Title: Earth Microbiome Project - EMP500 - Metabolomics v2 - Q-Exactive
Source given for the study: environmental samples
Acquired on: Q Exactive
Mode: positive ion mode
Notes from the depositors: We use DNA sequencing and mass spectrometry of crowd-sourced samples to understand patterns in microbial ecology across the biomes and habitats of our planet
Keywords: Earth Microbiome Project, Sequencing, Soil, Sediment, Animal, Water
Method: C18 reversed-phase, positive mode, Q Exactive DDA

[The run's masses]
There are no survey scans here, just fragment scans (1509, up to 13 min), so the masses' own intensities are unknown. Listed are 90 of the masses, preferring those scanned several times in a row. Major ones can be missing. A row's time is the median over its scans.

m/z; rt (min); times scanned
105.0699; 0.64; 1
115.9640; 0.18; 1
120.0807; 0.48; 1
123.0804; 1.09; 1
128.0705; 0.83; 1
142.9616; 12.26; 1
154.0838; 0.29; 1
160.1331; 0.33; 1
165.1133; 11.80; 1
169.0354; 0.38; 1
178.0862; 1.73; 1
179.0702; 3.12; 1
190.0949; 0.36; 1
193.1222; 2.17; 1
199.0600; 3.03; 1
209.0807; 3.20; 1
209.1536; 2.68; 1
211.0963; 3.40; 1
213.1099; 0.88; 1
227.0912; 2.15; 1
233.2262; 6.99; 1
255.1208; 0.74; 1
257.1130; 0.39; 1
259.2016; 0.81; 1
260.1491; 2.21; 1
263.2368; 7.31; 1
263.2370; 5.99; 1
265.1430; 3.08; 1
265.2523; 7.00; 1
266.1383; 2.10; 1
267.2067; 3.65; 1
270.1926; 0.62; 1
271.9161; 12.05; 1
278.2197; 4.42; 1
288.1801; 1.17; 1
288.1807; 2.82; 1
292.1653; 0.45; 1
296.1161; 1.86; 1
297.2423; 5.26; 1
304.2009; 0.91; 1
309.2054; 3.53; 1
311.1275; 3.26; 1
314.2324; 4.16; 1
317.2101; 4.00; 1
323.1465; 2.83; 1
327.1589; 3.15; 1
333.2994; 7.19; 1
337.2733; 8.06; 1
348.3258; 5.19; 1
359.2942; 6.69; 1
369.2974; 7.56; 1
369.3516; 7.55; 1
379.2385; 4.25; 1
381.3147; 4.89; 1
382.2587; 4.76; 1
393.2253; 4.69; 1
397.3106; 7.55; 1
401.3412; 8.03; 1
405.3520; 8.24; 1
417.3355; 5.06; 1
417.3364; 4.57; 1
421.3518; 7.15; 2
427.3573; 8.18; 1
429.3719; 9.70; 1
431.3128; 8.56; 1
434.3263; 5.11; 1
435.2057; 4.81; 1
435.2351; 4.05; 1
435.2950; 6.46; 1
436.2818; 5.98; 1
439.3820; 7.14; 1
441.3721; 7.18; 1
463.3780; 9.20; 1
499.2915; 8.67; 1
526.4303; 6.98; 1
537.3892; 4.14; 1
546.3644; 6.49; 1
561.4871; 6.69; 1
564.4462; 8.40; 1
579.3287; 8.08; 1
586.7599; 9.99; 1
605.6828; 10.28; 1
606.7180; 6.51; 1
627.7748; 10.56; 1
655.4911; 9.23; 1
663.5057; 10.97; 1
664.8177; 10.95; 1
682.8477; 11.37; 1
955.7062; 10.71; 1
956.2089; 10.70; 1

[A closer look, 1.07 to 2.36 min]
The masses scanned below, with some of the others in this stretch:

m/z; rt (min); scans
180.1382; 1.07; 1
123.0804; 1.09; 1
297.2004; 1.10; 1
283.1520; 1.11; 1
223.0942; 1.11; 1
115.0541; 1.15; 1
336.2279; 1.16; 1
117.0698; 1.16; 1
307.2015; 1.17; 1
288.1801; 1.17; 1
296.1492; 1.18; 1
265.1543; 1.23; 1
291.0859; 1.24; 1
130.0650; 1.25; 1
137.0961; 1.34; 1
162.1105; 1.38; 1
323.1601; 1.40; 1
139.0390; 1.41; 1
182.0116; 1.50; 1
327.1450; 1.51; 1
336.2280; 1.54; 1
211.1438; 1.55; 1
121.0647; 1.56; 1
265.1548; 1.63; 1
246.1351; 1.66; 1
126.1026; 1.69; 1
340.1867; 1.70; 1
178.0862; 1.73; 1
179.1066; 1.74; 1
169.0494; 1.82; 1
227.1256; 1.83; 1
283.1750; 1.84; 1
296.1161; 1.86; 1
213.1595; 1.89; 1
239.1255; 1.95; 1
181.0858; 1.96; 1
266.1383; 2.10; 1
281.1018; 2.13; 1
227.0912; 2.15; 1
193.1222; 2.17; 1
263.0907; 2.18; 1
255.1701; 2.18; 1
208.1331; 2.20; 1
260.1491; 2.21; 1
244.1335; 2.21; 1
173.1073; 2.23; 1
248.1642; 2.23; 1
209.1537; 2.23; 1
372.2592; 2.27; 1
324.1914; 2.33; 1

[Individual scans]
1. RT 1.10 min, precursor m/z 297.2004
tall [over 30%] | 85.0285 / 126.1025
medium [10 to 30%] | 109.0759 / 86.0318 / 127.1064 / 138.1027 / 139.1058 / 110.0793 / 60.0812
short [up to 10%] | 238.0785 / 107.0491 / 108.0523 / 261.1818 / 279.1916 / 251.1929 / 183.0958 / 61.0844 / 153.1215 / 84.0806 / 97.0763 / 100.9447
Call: Small ions: 126.1025 C6H12N3+, 109.0759 C6H9N2+, 107.0491 C7H7O+, 85.0285 C4H5O2+, 60.0812 C3H10N+. Commonly read as 85.0285 (the acylcarnitine marker), though other structures fit.

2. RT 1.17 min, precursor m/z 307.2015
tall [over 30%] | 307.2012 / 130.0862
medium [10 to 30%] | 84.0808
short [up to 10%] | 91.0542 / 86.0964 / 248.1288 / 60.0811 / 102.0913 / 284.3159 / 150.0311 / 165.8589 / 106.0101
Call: C17H27N2O3+; most likely C17H27N2O3 as [M]+. No structure assigned. Estimated probability 0.77.
Peak formulas, by exact mass: 307.2012 = C17H27N2O3+ precursor | 248.1288 = C14H18NO3+ loss of C3H9N | 130.0862 = C6H12NO2+ loss of C11H15NO | 102.0913 = C5H12NO+ | 91.0542 = C7H7+ | 86.0964 = C5H12N+ | 84.0808 = C5H10N+ | 60.0811 = C3H10N+
Ranked candidates for C17H27N2O3 [M]+: C[N+](C)(C)CCCCC(NC(=O)Cc1ccccc1)C(=O)O (in silico), p=19% | something else, p=81%

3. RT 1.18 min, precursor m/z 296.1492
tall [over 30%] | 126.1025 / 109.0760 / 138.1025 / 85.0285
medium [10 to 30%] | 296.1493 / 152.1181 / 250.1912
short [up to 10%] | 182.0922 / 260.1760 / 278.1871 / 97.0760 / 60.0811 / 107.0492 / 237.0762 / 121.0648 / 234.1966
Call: Ion formula C15H22NO5+; adduct and structure open. This scan alone may not settle the call.

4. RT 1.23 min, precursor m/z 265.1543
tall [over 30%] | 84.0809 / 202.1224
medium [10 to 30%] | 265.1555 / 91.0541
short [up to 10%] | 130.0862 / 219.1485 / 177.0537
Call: C14H21N2O3+; most likely C14H20N2O3 as [M+H]+. No structure assigned. Estimated probability 0.98. Class: Carboxylic acids and derivatives.
Peak formulas, by exact mass: 265.1555 = C14H21N2O3+ precursor | 202.1224 = C13H16NO+ loss of CH5NO2 | 130.0862 = C6H12NO2+ loss of C8H9NO | 91.0541 = C7H7+ loss of C7H14N2O3 | 84.0809 = C5H10N+ loss of C9H11NO3
Ranked candidates for C14H20N2O3 [M+H]+: 2-amino-6-[(2-phenylacetyl)amino]hexanoic acid, NC(CCCCNC(=O)Cc1ccccc1)C(=O)O (in silico), p=21% | something else, p=79%

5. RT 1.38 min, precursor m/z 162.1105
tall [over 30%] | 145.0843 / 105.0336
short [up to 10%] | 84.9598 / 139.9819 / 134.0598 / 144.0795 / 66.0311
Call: Ion formula C10H13N2+; adduct and structure open. What was isolated is the M+1 isotope of that ion.

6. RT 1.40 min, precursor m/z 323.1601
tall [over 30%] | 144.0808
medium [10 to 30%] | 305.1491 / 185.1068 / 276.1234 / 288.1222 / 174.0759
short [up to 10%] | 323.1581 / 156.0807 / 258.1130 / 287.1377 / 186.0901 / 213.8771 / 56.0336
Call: C16H23N2O5+; most likely C16H22N2O5 as [M+H]+. No structure assigned. Estimated probability 0.98.
Peak formulas, by exact mass: 323.1581 = C16H23N2O5+ precursor | 305.1491 = C16H21N2O4+ loss of H2O | 288.1222 = C16H18NO4+ loss of H2O + NH3 | 276.1234 = C15H18NO4+ loss of CH5NO | 258.1130 = C15H16NO3+ | 185.1068 = C12H13N2+ loss of C4H10O5 | 174.0759 = C7H12NO4+ loss of C9H11NO | 156.0807 = C11H10N+ loss of C5H13NO5 | 144.0808 = C10H10N+ loss of C6H13NO5
Ranked candidates for C16H22N2O5 [M+H]+: OCC1OC(O)C(NCCc2c[nH]c3ccccc23)C(O)C1O (in silico), p=7% | NCCc1cn(C2OC(CO)C(O)C(O)C2O)c2ccccc12, p=6% | OCC1OC(NCCc2c[nH]c3ccccc23)C(O)C(O)C1O (in silico), p=3% | something else, p=84%

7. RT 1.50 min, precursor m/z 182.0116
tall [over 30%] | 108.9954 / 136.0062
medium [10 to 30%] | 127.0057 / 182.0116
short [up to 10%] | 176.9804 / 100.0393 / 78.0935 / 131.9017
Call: Ion formula C4H8NO5S+; adduct and structure open. Estimated probability 0.94.
Peak formulas, by exact mass: 182.0116 = C4H8NO5S+ precursor | 136.0062 = C3H6NO3S+ loss of CH2O2 | 127.0057 = C2H7O4S+ loss of C2HNO | 108.9954 = C2H5O3S+ loss of C2H3NO2

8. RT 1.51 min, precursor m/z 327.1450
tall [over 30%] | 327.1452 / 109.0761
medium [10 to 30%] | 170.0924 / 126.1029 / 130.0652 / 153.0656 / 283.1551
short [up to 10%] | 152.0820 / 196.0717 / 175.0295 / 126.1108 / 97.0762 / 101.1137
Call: C17H19N4O3+; most likely C17H18N4O3 as [M+H]+. No structure assigned. Estimated probability 0.96. Class: Carboxylic acids and derivatives.
Peak formulas, by exact mass: 327.1452 = C17H19N4O3+ precursor | 283.1551 = C16H19N4O+ loss of CO2 | 196.0717 = C8H10N3O3+ loss of C9H9N | 170.0924 = C7H12N3O2+ loss of C10H7NO | 153.0656 = C7H9N2O2+ loss of C10H10N2O | 152.0820 = C7H10N3O+ loss of C10H9NO2 | 130.0652 = C9H8N+ loss of C8H11N3O3 | 126.1029 = C6H12N3+ | 109.0761 = C6H9N2+ | 97.0762 = C5H9N2+
Ranked candidates for C17H18N4O3 [M+H]+: Cn1cncc1CC(NC(=O)Cc1c[nH]c2ccccc12)C(=O)O (in silico), p=21% | something else, p=79%

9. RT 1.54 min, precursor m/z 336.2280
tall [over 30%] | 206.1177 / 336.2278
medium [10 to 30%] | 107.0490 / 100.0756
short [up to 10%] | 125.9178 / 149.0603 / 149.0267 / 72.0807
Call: C18H30N3O3+; most likely C18H29N3O3 as [M+H]+. No structure assigned. Estimated probability 0.95. Class: Phenols.
Peak formulas, by exact mass: 336.2278 = C18H30N3O3+ precursor | 206.1177 = C12H16NO2+ loss of C6H14N2O | 149.0603 = C9H9O2+ loss of C9H21N3O | 107.0490 = C7H7O+ | 100.0756 = C5H10NO+ | 72.0807 = C4H10N+
Ranked candidates for C18H29N3O3 [M+H]+: CC(=O)NCCCCNCCCNC(=O)CCc1ccc(O)cc1 (in silico), p=22% | something else, p=78%

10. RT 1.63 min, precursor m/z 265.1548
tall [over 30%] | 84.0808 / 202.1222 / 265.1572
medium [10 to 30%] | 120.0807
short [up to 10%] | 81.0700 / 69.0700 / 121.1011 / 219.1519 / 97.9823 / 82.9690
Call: C14H21N2O3+; most likely C14H20N2O3 as [M+H]+. No structure assigned. Estimated probability 0.96.
Peak formulas, by exact mass: 265.1572 = C14H21N2O3+ precursor | 202.1222 = C13H16NO+ loss of CH5NO2 | 121.1011 = C9H13+ loss of C5H8N2O3 | 120.0807 = C8H10N+ loss of C6H11NO3 | 84.0808 = C5H10N+ loss of C9H11NO3 | 81.0700 = C6H9+ loss of C8H12N2O3 | 69.0700 = C5H9+ loss of C9H12N2O3
Ranked candidates for C14H20N2O3 [M+H]+: 2-amino-6-[(2-phenylacetyl)amino]hexanoic acid, NC(CCCCNC(=O)Cc1ccccc1)C(=O)O (in silico), p=21% | something else, p=79%

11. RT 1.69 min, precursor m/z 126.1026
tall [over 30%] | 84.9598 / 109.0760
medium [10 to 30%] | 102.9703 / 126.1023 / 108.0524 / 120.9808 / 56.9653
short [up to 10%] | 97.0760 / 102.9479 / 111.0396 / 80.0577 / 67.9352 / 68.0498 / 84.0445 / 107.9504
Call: Best ion formula, uncertain: C6H12N3+. This spectrum alone may not be enough to confirm it. Much of the strong signal is not assigned to this ion.

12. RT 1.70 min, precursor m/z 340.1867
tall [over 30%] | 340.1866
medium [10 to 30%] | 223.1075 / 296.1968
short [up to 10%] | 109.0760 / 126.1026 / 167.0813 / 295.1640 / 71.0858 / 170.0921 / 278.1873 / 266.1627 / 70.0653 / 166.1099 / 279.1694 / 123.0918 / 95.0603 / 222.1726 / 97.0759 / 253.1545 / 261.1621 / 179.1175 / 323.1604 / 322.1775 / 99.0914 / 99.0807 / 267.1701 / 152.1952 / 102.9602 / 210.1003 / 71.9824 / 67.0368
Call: Best ion formula, uncertain: C16H26N3O5+. Estimated probability 0.87.
Peak formulas, by exact mass: 340.1866 = C16H26N3O5+ precursor | 323.1604 = C16H23N2O5+ loss of NH3 | 296.1968 = C15H26N3O3+ loss of CO2 | 279.1694 = C15H23N2O3+ loss of CH3NO2 | 267.1701 = C14H23N2O3+ loss of C2H3NO2 | 266.1627 = C14H22N2O3+• | 253.1545 = C13H21N2O3+ loss of C3H5NO2 | 223.1075 = C11H15N2O3+ loss of C5H11NO2 | 222.1726 = C13H22N2O+• | 179.1175 = C10H15N2O+ loss of C6H11NO4 | 170.0921 = C7H12N3O2+ loss of C9H14O3 | 167.0813 = C8H11N2O2+ loss of C8H15NO3 | 166.1099 = C9H14N2O+• | 126.1026 = C6H12N3+ | 123.0918 = C7H11N2+ | 109.0760 = C6H9N2+ | 99.0914 = C5H11N2+ | 99.0807 = C6H11O+ | 97.0759 = C5H9N2+ | 95.0603 = C5H7N2+ | 71.0858 = C5H11+ | 70.0653 = C4H8N+

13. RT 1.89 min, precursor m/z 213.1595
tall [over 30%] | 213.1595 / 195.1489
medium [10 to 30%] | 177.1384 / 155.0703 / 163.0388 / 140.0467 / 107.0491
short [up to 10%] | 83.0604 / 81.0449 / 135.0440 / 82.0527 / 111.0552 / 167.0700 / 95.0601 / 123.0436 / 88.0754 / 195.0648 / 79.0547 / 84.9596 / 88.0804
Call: C11H21N2O2+; most likely C11H20N2O2 as [M+H]+. No structure assigned. Estimated probability 0.97.
Peak formulas, by exact mass: 213.1595 = C11H21N2O2+ precursor | 195.1489 = C11H19N2O+ loss of H2O | 177.1384 = C11H17N2+ loss of 2 H2O | 111.0552 = C5H7N2O+ loss of C6H14O | 107.0491 = C7H7O+ | 95.0601 = C5H7N2+ loss of C6H14O2 | 88.0754 = C4H10NO+ loss of C7H11NO | 83.0604 = C4H7N2+ loss of C7H14O2 | 81.0449 = C4H5N2+ loss of C7H16O2

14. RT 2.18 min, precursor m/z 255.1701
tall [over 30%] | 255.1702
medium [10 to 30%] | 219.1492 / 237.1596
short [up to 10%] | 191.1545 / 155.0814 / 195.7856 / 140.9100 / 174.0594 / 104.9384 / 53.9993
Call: C13H23N2O3+; most likely C13H22N2O3 as [M+H]+. No structure assigned. Estimated probability 0.72.
Peak formulas, by exact mass: 255.1702 = C13H23N2O3+ precursor | 237.1596 = C13H21N2O2+ loss of H2O | 219.1492 = C13H19N2O+ loss of 2 H2O | 191.1545 = C12H19N2+ loss of CH2O2 + H2O | 155.0814 = C7H11N2O2+ loss of C6H12O
Ranked candidates for C13H22N2O3 [M+H]+: O=C(O)CCCCCCCCC(O)c1cnc[nH]1 (in silico), p=11% | something else, p=89%

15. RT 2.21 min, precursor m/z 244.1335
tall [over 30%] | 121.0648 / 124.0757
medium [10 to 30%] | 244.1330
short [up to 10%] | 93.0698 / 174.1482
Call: Ion formula C15H18NO2+; adduct and structure open. Estimated probability 0.97.
Peak formulas, by exact mass: 244.1330 = C15H18NO2+ precursor | 124.0757 = C7H10NO+ loss of C8H8O | 121.0648 = C8H9O+ loss of C7H9NO | 93.0698 = C7H9+ loss of C8H9NO2

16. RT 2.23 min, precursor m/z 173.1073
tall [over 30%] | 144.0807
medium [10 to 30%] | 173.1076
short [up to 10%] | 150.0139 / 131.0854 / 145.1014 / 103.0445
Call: Ion formula C11H13N2+; adduct and structure open. Estimated probability 1.00.
Peak formulas, by exact mass: 173.1076 = C11H13N2+ precursor | 144.0807 = C10H10N+ loss of CH3N | 131.0854 = C10H11+ loss of CH2N2

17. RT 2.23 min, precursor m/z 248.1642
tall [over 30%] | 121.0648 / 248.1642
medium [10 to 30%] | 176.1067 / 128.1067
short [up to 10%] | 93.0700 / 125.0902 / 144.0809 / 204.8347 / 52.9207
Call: Ion formula C15H22NO2+; adduct and structure open. Estimated probability 0.99. Class: Phenols.
Peak formulas, by exact mass: 248.1642 = C15H22NO2+ precursor | 176.1067 = C11H14NO+ loss of C4H8O | 128.1067 = C7H14NO+ loss of C8H8O | 121.0648 = C8H9O+ loss of C7H13NO | 93.0700 = C7H9+ loss of C8H13NO2
Ranked candidates for C15H21NO2 [M+H]+: N-[2-(4-hydroxyphenyl)ethyl]cyclohexanecarboxamide, O=C(NCCc1ccc(O)cc1)C1CCCCC1, p=12% | CCCCC=CC(=O)NCCc1ccc(O)cc1 (in silico), p=5% | something else, p=83%

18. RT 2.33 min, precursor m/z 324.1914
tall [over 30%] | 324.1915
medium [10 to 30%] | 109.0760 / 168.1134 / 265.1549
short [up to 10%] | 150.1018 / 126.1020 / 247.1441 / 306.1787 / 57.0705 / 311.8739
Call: C16H26N3O4+; most likely C16H25N3O4 as [M+H]+. No structure assigned. Estimated probability 0.79.
Peak formulas, by exact mass: 324.1915 = C16H26N3O4+ precursor | 265.1549 = C14H21N2O3+ loss of C2H5NO | 247.1441 = C14H19N2O2+ loss of C2H7NO2 | 168.1134 = C8H14N3O+ loss of C8H12O3 | 150.1018 = C8H12N3+ loss of C8H14O4 | 126.1020 = C6H12N3+ loss of C10H14O4 | 109.0760 = C6H9N2+ | 57.0705 = C4H9+

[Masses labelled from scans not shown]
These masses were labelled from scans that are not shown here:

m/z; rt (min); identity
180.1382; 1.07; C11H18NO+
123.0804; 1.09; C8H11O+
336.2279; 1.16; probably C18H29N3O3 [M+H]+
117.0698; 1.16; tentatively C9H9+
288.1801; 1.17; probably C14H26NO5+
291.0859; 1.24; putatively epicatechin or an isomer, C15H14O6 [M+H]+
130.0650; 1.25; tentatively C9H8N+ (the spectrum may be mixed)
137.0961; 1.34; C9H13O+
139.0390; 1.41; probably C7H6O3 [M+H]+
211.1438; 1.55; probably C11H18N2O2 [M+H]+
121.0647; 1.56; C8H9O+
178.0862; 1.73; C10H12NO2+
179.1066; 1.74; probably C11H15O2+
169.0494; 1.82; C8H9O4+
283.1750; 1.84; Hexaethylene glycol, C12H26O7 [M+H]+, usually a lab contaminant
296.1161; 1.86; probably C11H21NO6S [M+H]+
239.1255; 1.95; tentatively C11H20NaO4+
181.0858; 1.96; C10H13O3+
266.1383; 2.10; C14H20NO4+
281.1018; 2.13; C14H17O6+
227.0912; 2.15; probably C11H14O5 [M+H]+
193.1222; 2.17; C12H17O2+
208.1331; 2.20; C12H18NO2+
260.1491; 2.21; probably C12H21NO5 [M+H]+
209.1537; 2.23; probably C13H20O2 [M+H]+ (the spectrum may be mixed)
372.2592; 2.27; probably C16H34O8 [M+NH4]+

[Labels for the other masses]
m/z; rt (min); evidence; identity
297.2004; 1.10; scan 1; not assigned
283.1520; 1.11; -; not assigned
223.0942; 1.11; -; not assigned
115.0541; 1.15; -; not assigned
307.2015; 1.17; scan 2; probably C17H27N2O3 [M]+
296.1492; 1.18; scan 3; probably C15H22NO5+
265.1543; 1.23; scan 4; probably C14H20N2O3 [M+H]+
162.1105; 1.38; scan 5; perhaps an isotope peak of C10H13N2+
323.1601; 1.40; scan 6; probably C16H22N2O5 [M+H]+
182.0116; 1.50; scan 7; C4H8NO5S+
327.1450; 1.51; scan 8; probably C17H18N4O3 [M+H]+
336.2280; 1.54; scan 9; probably C18H29N3O3 [M+H]+
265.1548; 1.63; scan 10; probably C14H20N2O3 [M+H]+
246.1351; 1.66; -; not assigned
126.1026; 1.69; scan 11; tentatively C6H12N3+ (the spectrum may be mixed)
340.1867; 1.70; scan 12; tentatively C16H26N3O5+
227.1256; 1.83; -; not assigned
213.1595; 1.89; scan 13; probably C11H20N2O2 [M+H]+
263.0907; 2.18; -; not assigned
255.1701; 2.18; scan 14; probably C13H22N2O3 [M+H]+
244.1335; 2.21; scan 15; C15H18NO2+
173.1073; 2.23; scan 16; C11H13N2+
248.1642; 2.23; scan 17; C15H22NO2+
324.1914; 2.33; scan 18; probably C16H25N3O4 [M+H]+